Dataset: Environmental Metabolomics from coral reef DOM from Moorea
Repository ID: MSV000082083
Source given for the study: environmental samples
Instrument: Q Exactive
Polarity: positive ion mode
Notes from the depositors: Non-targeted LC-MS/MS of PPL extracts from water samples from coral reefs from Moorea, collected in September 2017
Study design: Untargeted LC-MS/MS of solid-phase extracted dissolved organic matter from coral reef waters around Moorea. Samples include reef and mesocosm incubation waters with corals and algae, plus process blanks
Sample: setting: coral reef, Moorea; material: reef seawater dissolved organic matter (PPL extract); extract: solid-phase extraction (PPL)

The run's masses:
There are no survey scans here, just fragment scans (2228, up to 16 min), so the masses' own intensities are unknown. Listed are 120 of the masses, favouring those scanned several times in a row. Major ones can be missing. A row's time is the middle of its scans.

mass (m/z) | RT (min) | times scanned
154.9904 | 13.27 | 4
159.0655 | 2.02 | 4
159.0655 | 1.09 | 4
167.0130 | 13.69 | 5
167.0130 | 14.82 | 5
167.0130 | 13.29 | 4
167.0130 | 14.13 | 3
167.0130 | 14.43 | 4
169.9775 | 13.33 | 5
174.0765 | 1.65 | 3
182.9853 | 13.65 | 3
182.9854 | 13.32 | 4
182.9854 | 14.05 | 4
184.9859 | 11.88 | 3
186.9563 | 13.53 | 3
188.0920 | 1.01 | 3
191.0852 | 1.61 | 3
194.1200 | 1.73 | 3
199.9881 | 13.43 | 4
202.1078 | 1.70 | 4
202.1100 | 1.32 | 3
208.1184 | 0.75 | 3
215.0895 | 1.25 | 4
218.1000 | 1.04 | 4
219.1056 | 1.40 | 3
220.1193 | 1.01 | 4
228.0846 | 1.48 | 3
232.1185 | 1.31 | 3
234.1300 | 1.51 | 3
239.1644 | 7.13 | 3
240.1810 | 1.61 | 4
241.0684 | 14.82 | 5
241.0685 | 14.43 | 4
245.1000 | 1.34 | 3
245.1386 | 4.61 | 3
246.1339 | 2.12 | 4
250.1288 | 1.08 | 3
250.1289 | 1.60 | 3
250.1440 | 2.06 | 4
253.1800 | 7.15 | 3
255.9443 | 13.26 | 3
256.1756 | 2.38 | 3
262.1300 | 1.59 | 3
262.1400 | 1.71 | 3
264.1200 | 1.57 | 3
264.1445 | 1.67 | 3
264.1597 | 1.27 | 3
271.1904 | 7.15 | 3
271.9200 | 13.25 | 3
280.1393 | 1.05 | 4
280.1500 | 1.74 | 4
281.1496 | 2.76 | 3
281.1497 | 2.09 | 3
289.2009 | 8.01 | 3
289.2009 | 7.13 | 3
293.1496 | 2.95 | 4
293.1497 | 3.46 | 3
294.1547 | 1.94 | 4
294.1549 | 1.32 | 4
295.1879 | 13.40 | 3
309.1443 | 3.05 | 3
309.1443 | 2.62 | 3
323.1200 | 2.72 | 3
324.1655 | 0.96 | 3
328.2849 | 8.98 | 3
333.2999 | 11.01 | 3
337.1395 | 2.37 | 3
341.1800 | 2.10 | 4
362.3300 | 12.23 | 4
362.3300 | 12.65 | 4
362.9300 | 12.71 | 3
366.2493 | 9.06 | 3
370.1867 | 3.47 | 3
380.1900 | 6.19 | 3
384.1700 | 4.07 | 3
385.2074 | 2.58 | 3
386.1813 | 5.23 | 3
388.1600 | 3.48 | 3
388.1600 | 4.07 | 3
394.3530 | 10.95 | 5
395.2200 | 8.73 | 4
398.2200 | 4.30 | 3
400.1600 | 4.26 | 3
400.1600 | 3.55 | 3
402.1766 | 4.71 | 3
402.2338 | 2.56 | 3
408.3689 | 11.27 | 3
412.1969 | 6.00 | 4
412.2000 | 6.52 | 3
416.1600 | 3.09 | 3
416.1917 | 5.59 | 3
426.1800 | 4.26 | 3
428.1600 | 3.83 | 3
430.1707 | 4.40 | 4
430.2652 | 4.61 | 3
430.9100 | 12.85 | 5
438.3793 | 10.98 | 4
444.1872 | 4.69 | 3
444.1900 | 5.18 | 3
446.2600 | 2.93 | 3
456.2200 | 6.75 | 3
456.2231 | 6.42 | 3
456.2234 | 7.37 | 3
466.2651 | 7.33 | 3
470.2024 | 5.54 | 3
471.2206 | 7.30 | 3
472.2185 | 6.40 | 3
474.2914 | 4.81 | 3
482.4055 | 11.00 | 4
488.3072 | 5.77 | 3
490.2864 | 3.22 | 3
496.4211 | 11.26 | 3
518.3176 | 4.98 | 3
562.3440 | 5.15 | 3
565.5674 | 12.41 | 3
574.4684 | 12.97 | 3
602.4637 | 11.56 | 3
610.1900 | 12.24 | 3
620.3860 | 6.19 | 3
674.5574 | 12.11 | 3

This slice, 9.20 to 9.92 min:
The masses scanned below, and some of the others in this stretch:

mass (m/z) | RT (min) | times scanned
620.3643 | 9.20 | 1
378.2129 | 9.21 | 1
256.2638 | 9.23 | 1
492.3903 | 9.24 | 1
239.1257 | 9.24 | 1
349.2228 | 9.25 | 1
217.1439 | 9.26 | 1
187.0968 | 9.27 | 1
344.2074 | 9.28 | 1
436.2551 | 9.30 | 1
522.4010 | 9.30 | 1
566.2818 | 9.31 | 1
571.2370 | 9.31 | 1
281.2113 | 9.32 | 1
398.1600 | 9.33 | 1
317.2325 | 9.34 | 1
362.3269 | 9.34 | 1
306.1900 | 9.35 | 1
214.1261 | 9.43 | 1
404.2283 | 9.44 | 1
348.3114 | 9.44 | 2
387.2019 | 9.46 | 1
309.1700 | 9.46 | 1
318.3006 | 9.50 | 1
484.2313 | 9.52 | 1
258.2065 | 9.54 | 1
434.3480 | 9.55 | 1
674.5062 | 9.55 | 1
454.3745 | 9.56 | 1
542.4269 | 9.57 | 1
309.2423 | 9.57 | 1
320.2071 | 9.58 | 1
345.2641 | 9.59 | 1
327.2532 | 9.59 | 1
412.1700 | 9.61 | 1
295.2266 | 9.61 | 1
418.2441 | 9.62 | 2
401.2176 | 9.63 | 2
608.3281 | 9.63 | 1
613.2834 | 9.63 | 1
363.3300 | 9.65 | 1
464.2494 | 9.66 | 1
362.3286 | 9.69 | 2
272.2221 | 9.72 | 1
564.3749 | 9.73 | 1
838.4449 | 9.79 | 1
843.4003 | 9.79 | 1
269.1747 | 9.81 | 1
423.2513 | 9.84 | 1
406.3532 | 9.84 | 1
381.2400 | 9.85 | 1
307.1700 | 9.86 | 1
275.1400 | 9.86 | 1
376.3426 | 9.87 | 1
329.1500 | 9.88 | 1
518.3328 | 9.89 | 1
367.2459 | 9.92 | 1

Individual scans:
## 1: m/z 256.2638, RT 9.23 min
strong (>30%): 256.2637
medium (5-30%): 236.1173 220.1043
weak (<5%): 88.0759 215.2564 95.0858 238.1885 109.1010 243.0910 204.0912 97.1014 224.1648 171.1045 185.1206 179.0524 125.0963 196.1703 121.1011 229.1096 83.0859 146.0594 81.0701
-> Ion formula probably C16H34NO+. This scan alone may not settle the call.

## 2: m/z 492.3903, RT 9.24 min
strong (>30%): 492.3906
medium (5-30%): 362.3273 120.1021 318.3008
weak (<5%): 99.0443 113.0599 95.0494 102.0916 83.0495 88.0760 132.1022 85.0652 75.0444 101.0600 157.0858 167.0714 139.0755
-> The ion is C26H54NO7+. Confidence 0.99.
Fragment ions:
  492.3906: C26H54NO7+ precursor
  362.3273: C20H44NO4+
  318.3008: C18H40NO3+
  167.0714: C9H11O3+
  157.0858: C8H13O3+
  132.1022: C6H14NO2+
  120.1021: C5H14NO2+
  113.0599: C6H9O2+
  102.0916: C5H12NO+
  101.0600: C5H9O2+
  99.0443: C5H7O2+
  95.0494: C6H7O+
  88.0760: C4H10NO+
  85.0652: C5H9O+
  83.0495: C5H7O+
  75.0444: C3H7O2+

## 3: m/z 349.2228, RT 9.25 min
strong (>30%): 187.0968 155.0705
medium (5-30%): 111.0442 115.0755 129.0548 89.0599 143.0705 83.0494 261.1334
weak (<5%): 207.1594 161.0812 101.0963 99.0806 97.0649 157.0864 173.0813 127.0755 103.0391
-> Likely formula C17H32O7 ([M+H]+, ion C17H33O7+). Confidence 0.99.
Fragment ions:
  261.1334: C12H21O6+ (C5H12O lost)
  207.1594: C10H23O4+
  187.0968: C9H15O4+
  161.0812: C7H13O4+
  155.0705: C8H11O3+
  143.0705: C7H11O3+
  129.0548: C6H9O3+
  115.0755: C6H11O2+
  111.0442: C6H7O2+
  89.0599: C4H9O2+
  83.0494: C5H7O+

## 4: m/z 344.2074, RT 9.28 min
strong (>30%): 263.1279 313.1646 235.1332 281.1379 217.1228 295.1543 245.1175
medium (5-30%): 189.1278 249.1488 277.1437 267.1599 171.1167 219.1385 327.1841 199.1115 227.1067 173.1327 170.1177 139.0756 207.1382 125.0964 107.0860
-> The ion is C17H30NO6+. Confidence 1.00.
Fragment ions:
  313.1646: C16H25O6+ (CH5N lost)
  295.1543: C16H23O5+
  281.1379: C15H21O5+
  277.1437: C16H21O4+
  267.1599: C15H23O4+ (C2H7NO2 lost)
  263.1279: C15H19O4+
  249.1488: C15H21O3+
  245.1175: C15H17O3+
  235.1332: C14H19O3+
  227.1067: C15H15O2+
  219.1385: C14H19O2+
  217.1228: C14H17O2+
  207.1382: C13H19O2+
  199.1115: C14H15O+
  189.1278: C13H17O+
  173.1327: C13H17+
  171.1167: C13H15+
  170.1177: C9H16NO2+
  139.0756: C8H11O2+
  125.0964: C8H13O+
  107.0860: C8H11+

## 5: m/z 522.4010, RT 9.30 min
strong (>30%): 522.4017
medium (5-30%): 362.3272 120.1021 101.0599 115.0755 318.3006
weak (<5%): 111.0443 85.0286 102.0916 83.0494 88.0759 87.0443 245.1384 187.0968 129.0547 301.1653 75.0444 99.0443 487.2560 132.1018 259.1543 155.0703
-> The ion is C27H56NO8+. Confidence 0.96.
Fragment ions:
  522.4017: C27H56NO8+ precursor
  362.3272: C20H44NO4+
  318.3006: C18H40NO3+
  259.1543: C13H23O5+
  245.1384: C12H21O5+
  187.0968: C9H15O4+
  155.0703: C8H11O3+
  132.1018: C6H14NO2+
  129.0547: C6H9O3+
  120.1021: C5H14NO2+
  115.0755: C6H11O2+
  111.0443: C6H7O2+
  102.0916: C5H12NO+
  101.0599: C5H9O2+
  99.0443: C5H7O2+
  88.0759: C4H10NO+
  87.0443: C4H7O2+
  85.0286: C4H5O2+
  83.0494: C5H7O+
  75.0444: C3H7O2+

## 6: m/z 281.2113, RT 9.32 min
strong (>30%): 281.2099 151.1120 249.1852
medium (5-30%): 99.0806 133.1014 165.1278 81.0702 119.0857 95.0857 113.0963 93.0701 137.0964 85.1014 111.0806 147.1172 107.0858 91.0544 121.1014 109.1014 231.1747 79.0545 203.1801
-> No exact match. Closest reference: Methyl jasmonate, CCC=CCC1C(=O)CCC1CC(=O)OC ([M+H]+ 225.1485), shifted by +56.0626 (+C4H8). Likely C17H28O3, observed as [M+H]+. Treat the relationship as a lead only.
Fragment ions:
  281.2099: C17H29O3+ precursor
  249.1852: C16H25O2+ (CH4O lost)
  231.1747: C16H23O+
  203.1801: C15H23+ (C2H6O3 lost)
  165.1278: C11H17O+
  151.1120: C10H15O+
  147.1172: C11H15+
  133.1014: C10H13+
  121.1014: C9H13+
  119.0857: C9H11+
  113.0963: C7H13O+
  111.0806: C7H11O+
  109.1014: C8H13+
  107.0858: C8H11+
  95.0857: C7H11+
  93.0701: C7H9+
  91.0544: C7H7+
  81.0702: C6H9+
  79.0545: C6H7+

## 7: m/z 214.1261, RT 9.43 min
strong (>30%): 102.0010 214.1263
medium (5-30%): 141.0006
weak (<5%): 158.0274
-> C11H19NOS, seen as [M+H]+; assigned to Octhilinone, CCCCCCCCn1sccc1=O. Confidence 0.97.
Fragment ions:
  214.1263: C11H20NOS+ precursor
  102.0010: C3H4NOS+
Ranked candidates for C11H19NOS [M+H]+:
  Octhilinone, CCCCCCCCn1sccc1=O: 0.97
  none of these: 0.03

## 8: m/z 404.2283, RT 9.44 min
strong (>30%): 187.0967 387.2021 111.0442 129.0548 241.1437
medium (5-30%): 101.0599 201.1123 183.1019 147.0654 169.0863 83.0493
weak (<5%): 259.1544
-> Likely formula C19H30O8 ([M+NH4]+, ion C19H34NO8+). Confidence 1.00.
Fragment ions:
  387.2021: C19H31O8+ (NH3 lost)
  241.1437: C13H21O4+
  201.1123: C10H17O4+
  187.0967: C9H15O4+
  183.1019: C10H15O3+
  169.0863: C9H13O3+
  147.0654: C6H11O4+
  129.0548: C6H9O3+
  111.0442: C6H7O2+
  101.0599: C5H9O2+
  83.0493: C5H7O+

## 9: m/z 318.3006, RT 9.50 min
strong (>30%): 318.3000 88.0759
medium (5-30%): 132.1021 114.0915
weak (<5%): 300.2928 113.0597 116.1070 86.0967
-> The ion is C18H40NO3+. Confidence 1.00. Likely class: Organooxygen compounds.
Fragment ions:
  318.3000: C18H40NO3+ precursor
  132.1021: C6H14NO2+
  114.0915: C6H12NO+
  88.0759: C4H10NO+

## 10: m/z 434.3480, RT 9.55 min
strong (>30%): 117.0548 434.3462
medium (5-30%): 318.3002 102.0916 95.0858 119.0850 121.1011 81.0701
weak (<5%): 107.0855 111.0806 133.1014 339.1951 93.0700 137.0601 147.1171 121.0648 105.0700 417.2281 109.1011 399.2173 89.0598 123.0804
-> Ion formula probably C23H48NO6+. Confidence 0.52.
Fragment ions:
  434.3462: C23H48NO6+ precursor
  318.3002: C18H40NO3+
  147.1171: C11H15+
  137.0601: C8H9O2+
  133.1014: C10H13+
  121.1011: C9H13+
  121.0648: C8H9O+
  119.0850: C9H11+
  117.0548: C5H9O3+
  111.0806: C7H11O+
  109.1011: C8H13+
  107.0855: C8H11+
  105.0700: C8H9+
  95.0858: C7H11+
  93.0700: C7H9+
  81.0701: C6H9+

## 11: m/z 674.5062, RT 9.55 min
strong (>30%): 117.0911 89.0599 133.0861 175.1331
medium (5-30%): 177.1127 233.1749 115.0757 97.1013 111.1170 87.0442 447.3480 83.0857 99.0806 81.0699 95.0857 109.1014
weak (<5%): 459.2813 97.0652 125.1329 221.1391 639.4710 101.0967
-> Likely PPG (11), CC(O)COC(C)COC(C)COC(C)COC(C)COC(C)COC(C)COC(C)COC(C)COC(C)COC(C)CO or a close isomer (C33H68O12, [M+NH4]+). Confidence 0.74.
Fragment ions:
  459.2813: C20H43O11+
  233.1749: C12H25O4+
  177.1127: C8H17O4+
  175.1331: C9H19O3+
  133.0861: C6H13O3+
  117.0911: C6H13O2+
  115.0757: C6H11O2+
  111.1170: C8H15+
  109.1014: C8H13+
  99.0806: C6H11O+
  97.1013: C7H13+
  97.0652: C6H9O+
  95.0857: C7H11+
  89.0599: C4H9O2+
  87.0442: C4H7O2+
  83.0857: C6H11+
  81.0699: C6H9+
Ranked candidates for C33H68O12 [M+NH4]+:
  PPG (11), CC(O)COC(C)COC(C)COC(C)COC(C)COC(C)COC(C)COC(C)COC(C)COC(C)COC(C)CO: 0.49
  none of these: 0.51

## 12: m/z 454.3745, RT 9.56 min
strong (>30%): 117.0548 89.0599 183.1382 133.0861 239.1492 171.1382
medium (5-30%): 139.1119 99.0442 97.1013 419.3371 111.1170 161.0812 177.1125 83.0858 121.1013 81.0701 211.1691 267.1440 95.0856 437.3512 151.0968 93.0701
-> Tentatively CCCCCCCCCCCOCCOCCOCCOCCOCCOCCO or a related isomer (C23H48O7, [M+NH4]+). Confidence 0.52.
Fragment ions:
  419.3371: C23H47O6+ (H2O + NH3 lost)
  239.1492: C10H23O6+
  211.1691: C13H23O2+
  183.1382: C11H19O2+
  177.1125: C8H17O4+
  171.1382: C10H19O2+
  161.0812: C7H13O4+
  151.0968: C6H15O4+
  139.1119: C9H15O+
  133.0861: C6H13O3+
  121.1013: C9H13+
  117.0548: C5H9O3+
  111.1170: C8H15+
  99.0442: C5H7O2+
  97.1013: C7H13+
  95.0856: C7H11+
  93.0701: C7H9+
  89.0599: C4H9O2+
  83.0858: C6H11+
  81.0701: C6H9+

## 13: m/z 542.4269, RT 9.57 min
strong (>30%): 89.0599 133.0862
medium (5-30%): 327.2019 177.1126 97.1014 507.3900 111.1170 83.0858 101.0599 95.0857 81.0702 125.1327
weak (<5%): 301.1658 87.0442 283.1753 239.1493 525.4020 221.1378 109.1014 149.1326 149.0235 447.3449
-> Likely formula C27H56O9 ([M+NH4]+, ion C27H60NO9+). Confidence 0.79.
Fragment ions:
  525.4020: C27H57O9+ (NH3 lost)
  507.3900: C27H55O8+ (H2O + NH3 lost)
  327.2019: C14H31O8+
  283.1753: C12H27O7+
  239.1493: C10H23O6+
  221.1378: C10H21O5+
  177.1126: C8H17O4+
  133.0862: C6H13O3+
  125.1327: C9H17+
  111.1170: C8H15+
  101.0599: C5H9O2+
  97.1014: C7H13+
  95.0857: C7H11+
  89.0599: C4H9O2+
  87.0442: C4H7O2+
  83.0858: C6H11+
  81.0702: C6H9+
Ranked candidates for C27H56O9 [M+NH4]+:
  CCCCCCCCCCCOCCOCCOCCOCCOCCOCCOCCOCCO: 0.13
  none of these: 0.87

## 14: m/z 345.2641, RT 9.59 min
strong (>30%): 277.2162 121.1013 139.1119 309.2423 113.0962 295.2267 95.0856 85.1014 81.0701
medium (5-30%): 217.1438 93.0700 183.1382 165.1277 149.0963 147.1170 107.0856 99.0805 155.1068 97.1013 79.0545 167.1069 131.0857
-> Tentatively the lipid FA 18:1;O3 methyl ester (C19H36O5, [M+H]+). Confidence 0.54.
Fragment ions:
  309.2423: C19H33O3+ (2 H2O lost)
  295.2267: C18H31O3+
  277.2162: C18H29O2+
  217.1438: C11H21O4+
  183.1382: C11H19O2+
  167.1069: C10H15O2+
  165.1277: C11H17O+
  155.1068: C9H15O2+
  149.0963: C10H13O+
  147.1170: C11H15+
  139.1119: C9H15O+
  131.0857: C10H11+
  121.1013: C9H13+
  113.0962: C7H13O+
  107.0856: C8H11+
  99.0805: C6H11O+
  97.1013: C7H13+
  95.0856: C7H11+
  93.0700: C7H9+
  85.1014: C6H13+
  81.0701: C6H9+
  79.0545: C6H7+

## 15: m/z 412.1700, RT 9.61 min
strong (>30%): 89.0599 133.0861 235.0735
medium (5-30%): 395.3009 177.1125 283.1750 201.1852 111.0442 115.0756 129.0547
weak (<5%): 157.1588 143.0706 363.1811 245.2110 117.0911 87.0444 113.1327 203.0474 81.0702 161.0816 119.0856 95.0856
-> Low-mass fragments fit 133.0861 C6H13O3+, 129.0547 C6H9O3+, 115.0756 C6H11O2+, 111.0442 C6H7O2+, 89.0599 C4H9O2+.

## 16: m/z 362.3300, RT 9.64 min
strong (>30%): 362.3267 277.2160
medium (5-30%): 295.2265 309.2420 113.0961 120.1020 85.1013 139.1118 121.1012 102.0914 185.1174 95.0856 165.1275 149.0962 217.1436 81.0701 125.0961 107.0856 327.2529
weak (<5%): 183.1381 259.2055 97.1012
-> Low-mass fragments fit 149.0962 C10H13O+, 139.1118 C9H15O+, 125.0961 C8H13O+, 121.1012 C9H13+, 120.1020 C5H14NO2+, 113.0961 C7H13O+, 107.0856 C8H11+, 102.0914 C5H12NO+, 97.1012 C7H13+, 95.0856 C7H11+, 85.1013 C6H13+, 81.0701 C6H9+.

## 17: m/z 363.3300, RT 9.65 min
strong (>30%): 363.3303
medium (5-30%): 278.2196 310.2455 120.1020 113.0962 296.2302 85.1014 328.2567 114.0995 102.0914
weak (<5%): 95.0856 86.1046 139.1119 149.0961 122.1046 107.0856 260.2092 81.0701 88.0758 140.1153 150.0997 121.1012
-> Ion formula probably C20H44NO4+. What was isolated is the M+1 isotope of that ion.

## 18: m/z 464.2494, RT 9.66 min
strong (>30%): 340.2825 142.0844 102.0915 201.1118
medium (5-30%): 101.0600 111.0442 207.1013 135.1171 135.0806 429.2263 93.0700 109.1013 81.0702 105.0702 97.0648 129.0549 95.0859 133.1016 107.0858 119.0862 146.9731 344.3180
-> Ion formula probably C21H38NO10+. Another ion of the same compound would help confirm this. Confidence 0.77.
Fragment ions:
  207.1013: C12H15O3+
  201.1118: C10H17O4+
  135.1171: C10H15+
  135.0806: C9H11O+
  133.1016: C10H13+
  129.0549: C6H9O3+
  119.0862: C9H11+
  111.0442: C6H7O2+
  109.1013: C8H13+
  107.0858: C8H11+
  105.0702: C8H9+
  101.0600: C5H9O2+
  97.0648: C6H9O+
  95.0859: C7H11+
  93.0700: C7H9+
  81.0702: C6H9+

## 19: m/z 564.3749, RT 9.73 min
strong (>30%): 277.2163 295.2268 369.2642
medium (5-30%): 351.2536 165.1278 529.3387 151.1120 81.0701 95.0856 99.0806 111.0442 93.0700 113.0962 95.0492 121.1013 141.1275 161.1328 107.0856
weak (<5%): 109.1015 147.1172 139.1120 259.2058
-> Likely formula C28H50O10 ([M+NH4]+, ion C28H54NO10+). Confidence 0.87.
Fragment ions:
  529.3387: C28H49O9+ (H2O + NH3 lost)
  369.2642: C21H37O5+
  295.2268: C18H31O3+
  277.2163: C18H29O2+
  259.2058: C18H27O+
  165.1278: C11H17O+
  161.1328: C12H17+
  151.1120: C10H15O+
  147.1172: C11H15+
  141.1275: C9H17O+
  139.1120: C9H15O+
  121.1013: C9H13+
  113.0962: C7H13O+
  111.0442: C6H7O2+
  109.1015: C8H13+
  107.0856: C8H11+
  99.0806: C6H11O+
  95.0856: C7H11+
  95.0492: C6H7O+
  93.0700: C7H9+
  81.0701: C6H9+

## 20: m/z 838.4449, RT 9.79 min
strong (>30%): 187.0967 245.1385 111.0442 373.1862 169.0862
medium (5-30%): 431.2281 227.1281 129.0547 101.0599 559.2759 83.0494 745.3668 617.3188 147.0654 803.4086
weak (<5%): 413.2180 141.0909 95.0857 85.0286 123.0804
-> Likely formula C39H64O18 ([M+NH4]+, ion C39H68NO18+). Confidence 0.82.
Fragment ions:
  803.4086: C39H63O17+ (H2O + NH3 lost)
  745.3668: C36H57O16+
  617.3188: C30H49O13+
  559.2759: C27H43O12+
  431.2281: C21H35O9+
  373.1862: C18H29O8+
  245.1385: C12H21O5+
  227.1281: C12H19O4+
  187.0967: C9H15O4+
  169.0862: C9H13O3+
  147.0654: C6H11O4+
  129.0547: C6H9O3+
  111.0442: C6H7O2+
  101.0599: C5H9O2+
  83.0494: C5H7O+

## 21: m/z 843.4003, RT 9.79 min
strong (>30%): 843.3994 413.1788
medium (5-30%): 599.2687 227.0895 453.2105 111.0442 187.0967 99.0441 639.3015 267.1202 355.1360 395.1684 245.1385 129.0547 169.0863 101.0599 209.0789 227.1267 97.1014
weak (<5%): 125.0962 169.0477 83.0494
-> Elutes with scan 20, and together they fit one molecule, C39H64O18, as [M+NH4]+ there and [M+Na]+ here. So this ion is probably C39H64NaO18+.
Fragment ions:
  843.3994: C39H64NaO18+ precursor
  453.2105: C21H34NaO9+
  413.1788: C18H30NaO9+
  395.1684: C18H28NaO8+
  355.1360: C15H24NaO8+
  267.1202: C12H20NaO5+
  245.1385: C12H21O5+
  227.0895: C9H16NaO5+
  209.0789: C9H14NaO4+
  187.0967: C9H15O4+
  169.0863: C9H13O3+
  169.0477: C6H10NaO4+
  129.0547: C6H9O3+
  125.0962: C8H13O+
  111.0442: C6H7O2+
  101.0599: C5H9O2+
  99.0441: C5H7O2+
  97.1014: C7H13+
  83.0494: C5H7O+

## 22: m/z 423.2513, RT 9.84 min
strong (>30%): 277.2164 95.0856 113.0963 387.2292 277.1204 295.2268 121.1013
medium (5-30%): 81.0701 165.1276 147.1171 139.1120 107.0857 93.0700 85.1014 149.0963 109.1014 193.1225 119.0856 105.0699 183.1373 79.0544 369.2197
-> Neutral losses: 2 H2O to 387.2292, 3 H2O to 369.2197. Low-mass fragments fit 165.1276 C11H17O+, 149.0963 C10H13O+, 147.1171 C11H15+, 139.1120 C9H15O+, 121.1013 C9H13+, 119.0856 C9H11+, 113.0963 C7H13O+, 109.1014 C8H13+, 107.0857 C8H11+, 105.0699 C8H9+, 95.0856 C7H11+, 93.0700 C7H9+, 85.1014 C6H13+, 81.0701 C6H9+, 79.0544 C6H7+. Ranked ion formulas (unconfirmed): C20H40O7P+, score 0.50.

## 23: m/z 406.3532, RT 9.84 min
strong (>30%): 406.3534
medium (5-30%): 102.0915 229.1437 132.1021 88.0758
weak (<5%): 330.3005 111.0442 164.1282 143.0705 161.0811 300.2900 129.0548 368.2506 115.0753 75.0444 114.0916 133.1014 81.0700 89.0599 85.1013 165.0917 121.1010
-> Likely formula C22H48NO5 ([M]+, ion C22H48NO5+). Confidence 0.85.
Fragment ions:
  406.3534: C22H48NO5+ precursor
  330.3005: C19H40NO3+ (C3H8O2 lost)
  300.2900: C18H38NO2+
  165.0917: C10H13O2+
  164.1282: C7H18NO3+
  161.0811: C7H13O4+
  143.0705: C7H11O3+
  133.1014: C10H13+
  132.1021: C6H14NO2+
  129.0548: C6H9O3+
  121.1010: C9H13+
  115.0753: C6H11O2+
  114.0916: C6H12NO+
  111.0442: C6H7O2+
  102.0915: C5H12NO+
  88.0758: C4H10NO+
  85.1013: C6H13+
  81.0700: C6H9+
  75.0444: C3H7O2+

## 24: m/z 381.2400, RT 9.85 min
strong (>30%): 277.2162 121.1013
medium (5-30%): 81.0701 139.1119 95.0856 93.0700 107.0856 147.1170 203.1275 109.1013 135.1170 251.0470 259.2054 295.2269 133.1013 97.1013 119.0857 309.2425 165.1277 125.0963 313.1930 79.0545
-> Low-mass fragments fit 165.1277 C11H17O+, 147.1170 C11H15+, 139.1119 C9H15O+, 135.1170 C10H15+, 133.1013 C10H13+, 125.0963 C8H13O+, 121.1013 C9H13+, 119.0857 C9H11+, 109.1013 C8H13+, 107.0856 C8H11+, 97.1013 C7H13+, 95.0856 C7H11+, 93.0700 C7H9+, 81.0701 C6H9+, 79.0545 C6H7+. Ranked ion formulas (unconfirmed): C18H38O6P+, score 0.17; C20H33N2O5+, score 0.12.

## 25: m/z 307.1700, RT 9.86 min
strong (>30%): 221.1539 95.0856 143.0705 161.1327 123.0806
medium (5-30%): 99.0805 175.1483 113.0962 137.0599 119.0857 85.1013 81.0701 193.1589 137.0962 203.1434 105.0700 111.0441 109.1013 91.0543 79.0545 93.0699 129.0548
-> Low-mass fragments fit 161.1327 C12H17+, 143.0705 C7H11O3+, 137.0962 C9H13O+, 137.0599 C8H9O2+, 129.0548 C6H9O3+, 123.0806 C8H11O+, 119.0857 C9H11+, 113.0962 C7H13O+, 111.0441 C6H7O2+, 109.1013 C8H13+, 105.0700 C8H9+, 99.0805 C6H11O+, 95.0856 C7H11+, 93.0699 C7H9+, 91.0543 C7H7+, 85.1013 C6H13+, 81.0701 C6H9+, 79.0545 C6H7+.

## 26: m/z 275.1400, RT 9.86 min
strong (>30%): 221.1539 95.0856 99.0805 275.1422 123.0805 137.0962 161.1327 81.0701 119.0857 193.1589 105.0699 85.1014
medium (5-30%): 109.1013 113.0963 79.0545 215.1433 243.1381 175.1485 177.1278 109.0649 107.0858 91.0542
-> Low-mass fragments fit 161.1327 C12H17+, 137.0962 C9H13O+, 123.0805 C8H11O+, 119.0857 C9H11+, 113.0963 C7H13O+, 109.1013 C8H13+, 109.0649 C7H9O+, 107.0858 C8H11+, 105.0699 C8H9+, 99.0805 C6H11O+, 95.0856 C7H11+, 91.0542 C7H7+, 85.1014 C6H13+, 81.0701 C6H9+, 79.0545 C6H7+.

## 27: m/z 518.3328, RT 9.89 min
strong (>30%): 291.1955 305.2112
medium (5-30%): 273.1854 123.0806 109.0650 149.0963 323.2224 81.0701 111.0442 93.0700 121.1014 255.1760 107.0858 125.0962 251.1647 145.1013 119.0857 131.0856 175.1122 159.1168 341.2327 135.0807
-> Likely formula C26H44O9 ([M+NH4]+, ion C26H48NO9+). Some main peaks are unassigned, so the spectrum may be mixed.

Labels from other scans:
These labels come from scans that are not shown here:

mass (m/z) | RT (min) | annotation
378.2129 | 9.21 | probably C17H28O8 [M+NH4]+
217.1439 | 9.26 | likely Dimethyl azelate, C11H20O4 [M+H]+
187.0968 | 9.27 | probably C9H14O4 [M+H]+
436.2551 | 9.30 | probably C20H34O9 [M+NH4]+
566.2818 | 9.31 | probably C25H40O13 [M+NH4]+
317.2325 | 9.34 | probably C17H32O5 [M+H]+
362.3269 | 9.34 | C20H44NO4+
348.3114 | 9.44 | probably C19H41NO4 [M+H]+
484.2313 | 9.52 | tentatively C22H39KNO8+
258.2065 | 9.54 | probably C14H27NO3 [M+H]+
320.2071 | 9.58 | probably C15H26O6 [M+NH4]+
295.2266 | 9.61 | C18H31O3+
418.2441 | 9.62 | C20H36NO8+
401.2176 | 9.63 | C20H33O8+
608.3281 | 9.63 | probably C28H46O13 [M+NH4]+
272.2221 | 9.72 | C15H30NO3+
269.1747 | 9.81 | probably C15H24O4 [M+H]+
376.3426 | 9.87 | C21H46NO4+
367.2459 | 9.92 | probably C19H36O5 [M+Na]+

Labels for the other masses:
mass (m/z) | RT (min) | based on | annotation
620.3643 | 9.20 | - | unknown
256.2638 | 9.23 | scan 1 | tentatively C16H34NO+
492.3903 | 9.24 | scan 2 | C26H54NO7+
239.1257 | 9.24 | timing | probably [M+Na]+ of the molecule that gives 217.1439 (likely Dimethyl azelate)
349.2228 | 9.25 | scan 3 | probably C17H32O7 [M+H]+
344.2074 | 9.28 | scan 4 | C17H30NO6+
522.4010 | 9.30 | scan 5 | C27H56NO8+
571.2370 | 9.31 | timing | probably [M+Na]+ of the molecule that gives 566.2818 (C25H40O13)
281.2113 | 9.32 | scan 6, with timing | probably [M+H-2H2O]+ of the molecule that gives 317.2325 (C17H32O5)
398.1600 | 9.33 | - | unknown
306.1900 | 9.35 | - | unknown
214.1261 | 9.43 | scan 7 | Octhilinone, C11H19NOS [M+H]+, usually a lab contaminant
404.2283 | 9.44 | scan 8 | probably C19H30O8 [M+NH4]+
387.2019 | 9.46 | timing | probably [M+H]+ of the molecule that gives 404.2283 (C19H30O8)
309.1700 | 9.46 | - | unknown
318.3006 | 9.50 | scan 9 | C18H40NO3+
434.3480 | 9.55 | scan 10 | tentatively C23H48NO6+
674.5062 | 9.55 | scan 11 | likely PPG (11) or an isomer, C33H68O12 [M+NH4]+, usually a lab contaminant
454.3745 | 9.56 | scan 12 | tentatively CCCCCCCCCCCOCCOCCOCCOCCOCCOCCO or an isomer, C23H48O7 [M+NH4]+, usually a lab contaminant
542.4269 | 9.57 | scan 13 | probably C27H56O9 [M+NH4]+
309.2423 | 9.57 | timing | probably [M+H-2H2O]+ of the molecule that gives 345.2641 (tentatively FA 18:1;O3 methyl ester)
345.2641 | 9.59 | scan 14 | tentatively FA 18:1;O3 methyl ester, C19H36O5 [M+H]+
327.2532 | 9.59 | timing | probably [M+H-H2O]+ of the molecule that gives 345.2641 (tentatively FA 18:1;O3 methyl ester)
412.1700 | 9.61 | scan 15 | unknown
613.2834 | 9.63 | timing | probably [M+Na]+ of the molecule that gives 608.3281 (C28H46O13)
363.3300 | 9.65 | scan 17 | perhaps an isotope peak of C20H44NO4+
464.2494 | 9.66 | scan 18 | tentatively C21H38NO10+
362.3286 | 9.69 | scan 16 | unknown
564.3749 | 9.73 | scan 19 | probably C28H50O10 [M+NH4]+
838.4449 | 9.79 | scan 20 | probably C39H64O18 [M+NH4]+
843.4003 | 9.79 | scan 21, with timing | probably [M+Na]+ of the molecule that gives 838.4449 (C39H64O18)
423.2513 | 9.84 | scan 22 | unknown
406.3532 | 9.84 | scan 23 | probably C22H48NO5 [M]+
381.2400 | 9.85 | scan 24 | unknown
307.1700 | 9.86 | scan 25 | unknown
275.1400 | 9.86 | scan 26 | unknown
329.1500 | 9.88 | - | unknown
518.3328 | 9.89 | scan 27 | probably C26H44O9 [M+NH4]+ (the spectrum may be mixed)

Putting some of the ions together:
- At 9.26 min, 2 masses probably come from one molecule, likely Dimethyl azelate (C11H20O4): 217.1439 [M+H]+ and 239.1257 [M+Na]+.
- At 9.31 min, 2 masses probably come from one molecule, C25H40O13: 566.2818 [M+NH4]+ and 571.2370 [M+Na]+.
- At 9.34 min, 2 masses probably come from one molecule, C17H32O5: 317.2325 [M+H]+ and 281.2113 [M+H-2H2O]+.
- At 9.44 min, 2 masses probably come from one molecule, C19H30O8: 404.2283 [M+NH4]+ and 387.2019 [M+H]+.
- At 9.59 min, 3 masses probably come from one molecule, tentatively FA 18:1;O3 methyl ester (C19H36O5): 345.2641 [M+H]+, 327.2532 [M+H-H2O]+ and 309.2423 [M+H-2H2O]+.
- At 9.63 min, 2 masses probably come from one molecule, C28H46O13: 608.3281 [M+NH4]+ and 613.2834 [M+Na]+.
- At 9.79 min, 2 masses probably come from one molecule, C39H64O18: 838.4449 [M+NH4]+ and 843.4003 [M+Na]+.